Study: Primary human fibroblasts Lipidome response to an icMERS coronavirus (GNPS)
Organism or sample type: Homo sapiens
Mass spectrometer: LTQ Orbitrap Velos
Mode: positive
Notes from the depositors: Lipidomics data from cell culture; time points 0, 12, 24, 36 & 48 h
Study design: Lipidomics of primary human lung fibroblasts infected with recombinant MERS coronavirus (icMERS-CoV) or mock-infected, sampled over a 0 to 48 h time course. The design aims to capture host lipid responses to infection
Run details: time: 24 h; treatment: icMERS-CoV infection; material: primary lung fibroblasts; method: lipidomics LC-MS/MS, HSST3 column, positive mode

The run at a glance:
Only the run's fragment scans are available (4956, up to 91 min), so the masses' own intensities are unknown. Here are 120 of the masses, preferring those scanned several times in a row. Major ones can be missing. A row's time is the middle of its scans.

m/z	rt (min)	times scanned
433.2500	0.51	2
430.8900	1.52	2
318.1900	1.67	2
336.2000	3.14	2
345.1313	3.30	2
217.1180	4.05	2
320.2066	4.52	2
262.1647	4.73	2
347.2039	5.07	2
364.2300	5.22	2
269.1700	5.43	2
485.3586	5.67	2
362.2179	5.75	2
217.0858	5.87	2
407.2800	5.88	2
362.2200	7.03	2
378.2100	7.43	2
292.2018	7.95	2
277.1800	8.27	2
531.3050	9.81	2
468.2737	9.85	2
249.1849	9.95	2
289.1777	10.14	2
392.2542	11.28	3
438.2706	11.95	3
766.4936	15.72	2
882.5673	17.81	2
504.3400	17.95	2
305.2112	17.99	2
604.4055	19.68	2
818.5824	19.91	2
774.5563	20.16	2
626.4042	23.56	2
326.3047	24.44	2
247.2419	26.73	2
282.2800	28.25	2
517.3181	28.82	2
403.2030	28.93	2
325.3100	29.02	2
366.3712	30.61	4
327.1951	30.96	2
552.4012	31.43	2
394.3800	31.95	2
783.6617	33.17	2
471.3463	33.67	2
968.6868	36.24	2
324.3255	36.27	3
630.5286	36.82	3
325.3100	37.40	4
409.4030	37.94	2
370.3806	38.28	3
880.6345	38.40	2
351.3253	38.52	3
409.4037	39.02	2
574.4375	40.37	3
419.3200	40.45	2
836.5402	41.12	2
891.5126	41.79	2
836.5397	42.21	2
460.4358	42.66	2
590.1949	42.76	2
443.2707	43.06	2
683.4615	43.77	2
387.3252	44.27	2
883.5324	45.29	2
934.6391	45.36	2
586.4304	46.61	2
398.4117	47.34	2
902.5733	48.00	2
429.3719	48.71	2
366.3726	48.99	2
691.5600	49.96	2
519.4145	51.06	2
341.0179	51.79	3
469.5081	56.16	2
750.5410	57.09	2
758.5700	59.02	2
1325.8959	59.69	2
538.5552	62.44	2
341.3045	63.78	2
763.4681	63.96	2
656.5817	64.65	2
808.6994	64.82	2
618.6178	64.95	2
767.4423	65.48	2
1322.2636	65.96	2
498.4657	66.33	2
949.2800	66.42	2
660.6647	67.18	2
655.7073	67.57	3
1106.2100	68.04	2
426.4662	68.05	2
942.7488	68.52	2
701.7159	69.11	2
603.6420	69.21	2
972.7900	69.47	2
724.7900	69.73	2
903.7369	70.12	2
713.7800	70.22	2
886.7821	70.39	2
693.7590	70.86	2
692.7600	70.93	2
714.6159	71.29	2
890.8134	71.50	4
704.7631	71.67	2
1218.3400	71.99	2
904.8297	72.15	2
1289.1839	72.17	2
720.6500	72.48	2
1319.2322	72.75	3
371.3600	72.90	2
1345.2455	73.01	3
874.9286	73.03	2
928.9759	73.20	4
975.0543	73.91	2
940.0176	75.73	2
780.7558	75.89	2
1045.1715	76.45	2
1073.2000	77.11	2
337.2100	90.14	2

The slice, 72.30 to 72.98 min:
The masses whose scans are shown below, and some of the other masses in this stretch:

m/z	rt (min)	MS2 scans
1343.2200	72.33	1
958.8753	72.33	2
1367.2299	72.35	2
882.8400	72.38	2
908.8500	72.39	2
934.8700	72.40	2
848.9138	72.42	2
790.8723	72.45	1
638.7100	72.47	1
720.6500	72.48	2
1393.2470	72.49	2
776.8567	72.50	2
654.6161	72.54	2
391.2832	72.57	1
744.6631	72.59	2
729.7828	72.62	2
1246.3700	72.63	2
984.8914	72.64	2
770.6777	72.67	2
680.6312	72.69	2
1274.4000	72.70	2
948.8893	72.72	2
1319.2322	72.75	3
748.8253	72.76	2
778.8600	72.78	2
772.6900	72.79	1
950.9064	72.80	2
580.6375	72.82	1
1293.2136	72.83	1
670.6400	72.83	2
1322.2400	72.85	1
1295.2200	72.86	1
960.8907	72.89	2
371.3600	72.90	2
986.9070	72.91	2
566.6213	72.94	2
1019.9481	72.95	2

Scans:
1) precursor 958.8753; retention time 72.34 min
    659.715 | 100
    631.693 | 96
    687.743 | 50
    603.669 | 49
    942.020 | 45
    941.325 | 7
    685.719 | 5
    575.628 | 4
Ion formula probably C61H116NO6+. This scan alone may not settle the call.

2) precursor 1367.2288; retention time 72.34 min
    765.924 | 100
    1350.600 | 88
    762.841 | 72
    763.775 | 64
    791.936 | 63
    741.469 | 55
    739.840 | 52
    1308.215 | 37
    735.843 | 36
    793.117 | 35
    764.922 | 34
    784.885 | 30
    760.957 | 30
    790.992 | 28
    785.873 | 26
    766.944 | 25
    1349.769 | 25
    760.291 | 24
Ion formula probably C94H160NO4+. Another ion of the same compound would help confirm this. Some main peaks are unassigned, so the spectrum may be mixed.

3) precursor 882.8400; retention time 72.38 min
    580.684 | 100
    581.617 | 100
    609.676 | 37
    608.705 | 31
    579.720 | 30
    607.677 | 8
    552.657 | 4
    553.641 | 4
Ion formula probably C55H110NO6+. The selected precursor is its M+2 isotope peak.

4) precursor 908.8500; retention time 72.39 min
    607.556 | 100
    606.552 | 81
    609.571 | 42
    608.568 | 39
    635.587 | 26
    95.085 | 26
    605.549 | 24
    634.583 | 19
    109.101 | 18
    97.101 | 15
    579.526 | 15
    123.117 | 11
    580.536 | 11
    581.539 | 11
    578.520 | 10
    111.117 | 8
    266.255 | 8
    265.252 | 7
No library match. Formula: undetermined. Small ions: 123.117 C9H15+, 111.117 C8H15+, 109.101 C8H13+, 97.101 C7H13+, 95.085 C7H11+.

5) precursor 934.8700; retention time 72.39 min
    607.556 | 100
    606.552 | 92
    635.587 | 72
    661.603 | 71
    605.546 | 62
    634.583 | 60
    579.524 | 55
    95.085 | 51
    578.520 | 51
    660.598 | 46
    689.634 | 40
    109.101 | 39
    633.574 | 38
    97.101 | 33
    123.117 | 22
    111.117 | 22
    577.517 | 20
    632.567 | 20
Ion formula probably C59H114NO6+. Likely class: Glycerolipids. The selected precursor is its M+2 isotope peak.

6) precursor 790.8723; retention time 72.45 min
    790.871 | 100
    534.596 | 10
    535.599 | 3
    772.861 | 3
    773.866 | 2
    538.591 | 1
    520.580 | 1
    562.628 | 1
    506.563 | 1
[M+H]+ of C54H111NO; a weak lead is N,N-dioctadecyloctadecan-1-amine oxide, CCCCCCCCCCCCCCCCCC[N+]([O-])(CCCCCCCCCCCCCCCCCC)CCCCCCCCCCCCCCCCCC or something close to it.
Fragment ions: 790.871 C54H112NO+ (precursor); 772.861 C54H110N+ loss of H2O; 562.628 C39H80N+; 538.591 C36H76NO+; 534.596 C37H76N+; 520.580 C36H74N+; 506.563 C35H72N+

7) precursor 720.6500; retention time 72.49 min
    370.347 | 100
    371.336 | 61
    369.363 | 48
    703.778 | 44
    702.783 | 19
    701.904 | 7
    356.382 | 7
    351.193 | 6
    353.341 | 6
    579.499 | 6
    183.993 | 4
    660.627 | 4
Ion formula probably C45H86NO5+.
Fragment ions: 660.627 C43H82NO3+ loss of C2H4O2; 579.499 C36H67O5+; 370.347 C26H44N+; 353.341 C23H45O2+

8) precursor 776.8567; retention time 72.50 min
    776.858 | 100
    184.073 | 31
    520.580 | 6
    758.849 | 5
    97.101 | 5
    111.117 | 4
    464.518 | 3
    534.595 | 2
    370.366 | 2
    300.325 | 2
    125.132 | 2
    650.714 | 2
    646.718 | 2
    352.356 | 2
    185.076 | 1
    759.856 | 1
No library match. Formula: undetermined. Mass differences fit H2O to 758.849. Small ions: 125.132 C9H17+, 111.117 C8H15+, 97.101 C7H13+.

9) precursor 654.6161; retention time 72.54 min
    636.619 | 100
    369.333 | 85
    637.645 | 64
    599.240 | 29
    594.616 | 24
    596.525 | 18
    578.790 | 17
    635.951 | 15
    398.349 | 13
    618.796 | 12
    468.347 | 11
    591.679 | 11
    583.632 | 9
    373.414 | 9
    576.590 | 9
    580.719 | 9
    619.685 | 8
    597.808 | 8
Likely inorganic or metal-containing ion.

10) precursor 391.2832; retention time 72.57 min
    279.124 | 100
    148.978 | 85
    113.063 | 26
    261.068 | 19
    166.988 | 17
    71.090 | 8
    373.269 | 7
Ion formula probably C22H40NaO4+. This scan alone may not settle the call. Some main peaks are unassigned, so the spectrum may be mixed.

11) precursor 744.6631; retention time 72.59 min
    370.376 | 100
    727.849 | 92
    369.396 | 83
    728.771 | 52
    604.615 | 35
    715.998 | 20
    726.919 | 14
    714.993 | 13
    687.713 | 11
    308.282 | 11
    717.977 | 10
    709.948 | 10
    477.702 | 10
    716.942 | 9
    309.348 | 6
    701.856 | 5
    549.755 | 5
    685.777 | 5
Ion formula probably C51H86NO2+. This scan alone may not settle the call.

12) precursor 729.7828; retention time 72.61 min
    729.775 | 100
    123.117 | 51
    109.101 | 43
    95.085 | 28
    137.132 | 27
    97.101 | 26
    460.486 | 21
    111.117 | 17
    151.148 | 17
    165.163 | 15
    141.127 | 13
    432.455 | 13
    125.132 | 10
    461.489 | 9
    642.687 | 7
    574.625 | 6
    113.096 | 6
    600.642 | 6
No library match. Candidate ion formulas, none certain: C51H101O+, score 0.52. If right, neutral C51H100O, [M+H]+. Under C51H101O+: fragment formulas: 165.163 C12H21+, 151.148 C11H19+, 141.127 C9H17O+, 137.132 C10H17+, 125.132 C9H17+, 123.117 C9H15+, 113.096 C7H13O+, 111.117 C8H15+, 109.101 C8H13+, 97.101 C7H13+, 95.085 C7H11+.

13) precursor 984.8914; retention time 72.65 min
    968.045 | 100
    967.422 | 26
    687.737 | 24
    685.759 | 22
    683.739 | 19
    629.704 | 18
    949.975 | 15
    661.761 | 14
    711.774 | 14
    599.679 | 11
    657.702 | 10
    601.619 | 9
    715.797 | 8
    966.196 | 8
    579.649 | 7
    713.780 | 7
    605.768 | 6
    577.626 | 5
Ion formula probably C63H118NO6+.

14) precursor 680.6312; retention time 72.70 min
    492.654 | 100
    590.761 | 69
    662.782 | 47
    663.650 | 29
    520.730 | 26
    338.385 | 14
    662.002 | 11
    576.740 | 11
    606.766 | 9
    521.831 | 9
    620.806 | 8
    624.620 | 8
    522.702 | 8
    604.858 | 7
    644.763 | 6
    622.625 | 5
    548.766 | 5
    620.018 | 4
Likely inorganic or metal-containing ion.

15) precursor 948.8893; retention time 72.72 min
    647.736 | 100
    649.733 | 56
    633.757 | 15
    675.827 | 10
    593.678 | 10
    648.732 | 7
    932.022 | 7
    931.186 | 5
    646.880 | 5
Ion formula probably C60H118NO6+. This scan alone may not settle the call.

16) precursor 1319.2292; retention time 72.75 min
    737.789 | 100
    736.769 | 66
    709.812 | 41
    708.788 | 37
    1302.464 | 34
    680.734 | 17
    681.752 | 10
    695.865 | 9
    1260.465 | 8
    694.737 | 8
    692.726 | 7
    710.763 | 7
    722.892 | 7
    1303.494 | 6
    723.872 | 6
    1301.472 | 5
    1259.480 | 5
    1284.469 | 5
Ion formula probably C90H160NO4+. Another ion of the same compound would help confirm this. Some main peaks are unassigned, so the spectrum may be mixed.

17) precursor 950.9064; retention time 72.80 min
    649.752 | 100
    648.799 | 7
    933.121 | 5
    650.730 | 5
Ion formula probably C60H120NO6+. This scan alone may not settle the call.

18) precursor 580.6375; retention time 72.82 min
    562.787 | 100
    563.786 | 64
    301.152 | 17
Ion formula probably C39H82NO+. This scan alone may not settle the call.

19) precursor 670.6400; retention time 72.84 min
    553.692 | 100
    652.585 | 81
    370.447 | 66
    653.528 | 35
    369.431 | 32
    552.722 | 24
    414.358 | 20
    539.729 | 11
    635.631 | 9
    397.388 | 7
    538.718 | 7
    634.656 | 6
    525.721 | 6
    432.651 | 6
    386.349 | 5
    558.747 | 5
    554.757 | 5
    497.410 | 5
Likely inorganic or metal-containing ion.

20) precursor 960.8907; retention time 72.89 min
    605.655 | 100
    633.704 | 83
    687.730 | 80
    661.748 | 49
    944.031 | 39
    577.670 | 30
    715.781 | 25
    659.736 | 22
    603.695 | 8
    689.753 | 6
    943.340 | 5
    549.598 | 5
Ion formula probably C61H118NO6+. This scan alone may not settle the call.

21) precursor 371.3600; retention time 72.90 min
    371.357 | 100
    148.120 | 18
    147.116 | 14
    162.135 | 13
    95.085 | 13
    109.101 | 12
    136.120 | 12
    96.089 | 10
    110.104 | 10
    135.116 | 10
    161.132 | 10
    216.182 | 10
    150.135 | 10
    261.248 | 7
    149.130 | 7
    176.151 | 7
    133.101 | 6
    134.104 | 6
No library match. Formula: undetermined. Small ions: 161.132 C12H17+, 147.116 C11H15+, 135.116 C10H15+, 133.101 C10H13+, 109.101 C8H13+, 95.085 C7H11+.

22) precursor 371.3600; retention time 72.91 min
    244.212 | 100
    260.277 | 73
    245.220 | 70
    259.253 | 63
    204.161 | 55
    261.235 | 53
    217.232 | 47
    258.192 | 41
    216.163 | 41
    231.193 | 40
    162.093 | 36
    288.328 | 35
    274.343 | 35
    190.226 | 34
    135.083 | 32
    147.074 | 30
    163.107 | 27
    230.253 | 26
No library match. Formula: undetermined. Small ions: 163.107 C6H15N2O3+.

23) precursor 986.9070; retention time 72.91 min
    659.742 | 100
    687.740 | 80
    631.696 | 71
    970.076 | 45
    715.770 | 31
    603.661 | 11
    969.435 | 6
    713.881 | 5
Ion formula probably C63H120NO6+.
Fragment ions: 715.770 C50H99O+; 687.740 C48H95O+; 659.742 C47H95+

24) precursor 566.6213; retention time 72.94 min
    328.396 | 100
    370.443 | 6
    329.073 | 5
Ion formula C38H80NO+; adduct and structure open. This scan alone may not settle the call.

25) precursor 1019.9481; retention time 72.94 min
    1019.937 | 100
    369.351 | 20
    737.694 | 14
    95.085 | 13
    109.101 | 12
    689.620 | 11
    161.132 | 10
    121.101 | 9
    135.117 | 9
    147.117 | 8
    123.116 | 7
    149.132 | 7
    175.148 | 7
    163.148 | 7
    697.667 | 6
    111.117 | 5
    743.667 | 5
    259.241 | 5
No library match. Formula: undetermined. Small ions: 163.148 C12H19+, 161.132 C12H17+, 149.132 C11H17+, 147.117 C11H15+, 135.117 C10H15+, 123.116 C9H15+, 121.101 C9H13+, 111.117 C8H15+, 109.101 C8H13+, 95.085 C7H11+.

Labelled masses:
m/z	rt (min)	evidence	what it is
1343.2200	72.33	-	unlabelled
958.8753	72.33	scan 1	tentatively C61H116NO6+
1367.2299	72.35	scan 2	tentatively C94H160NO4+ (the spectrum may be mixed)
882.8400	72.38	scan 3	perhaps an isotope peak of C55H110NO6+
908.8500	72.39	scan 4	unlabelled
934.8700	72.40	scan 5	perhaps an isotope peak of C59H114NO6+
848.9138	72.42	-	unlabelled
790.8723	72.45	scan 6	tentatively N,N-dioctadecyloctadecan-1-amine oxide or an isomer, C54H111NO [M+H]+, usually a lab contaminant
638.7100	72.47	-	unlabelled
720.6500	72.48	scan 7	tentatively C45H86NO5+
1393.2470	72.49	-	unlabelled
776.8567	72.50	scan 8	unlabelled
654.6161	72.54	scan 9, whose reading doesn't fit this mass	unlabelled
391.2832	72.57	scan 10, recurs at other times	tentatively C22H40NaO4+ (the spectrum may be mixed) (perhaps background, or a peak's tail)
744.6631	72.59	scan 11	tentatively C51H86NO2+
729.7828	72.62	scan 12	unlabelled
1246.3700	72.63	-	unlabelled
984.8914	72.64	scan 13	tentatively C63H118NO6+
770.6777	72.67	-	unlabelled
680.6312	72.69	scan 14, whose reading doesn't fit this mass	unlabelled
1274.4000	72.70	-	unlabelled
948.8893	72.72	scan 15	tentatively C60H118NO6+
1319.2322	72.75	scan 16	tentatively C90H160NO4+ (the spectrum may be mixed)
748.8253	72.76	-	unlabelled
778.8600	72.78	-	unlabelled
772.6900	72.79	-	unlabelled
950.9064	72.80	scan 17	tentatively C60H120NO6+
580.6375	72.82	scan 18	tentatively C39H82NO+
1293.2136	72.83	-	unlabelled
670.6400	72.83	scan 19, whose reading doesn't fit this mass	unlabelled
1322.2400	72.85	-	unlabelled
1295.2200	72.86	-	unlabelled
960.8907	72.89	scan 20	tentatively C61H118NO6+
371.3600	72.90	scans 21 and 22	unlabelled
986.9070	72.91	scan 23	tentatively C63H120NO6+
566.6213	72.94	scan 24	probably C38H80NO+
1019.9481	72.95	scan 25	unlabelled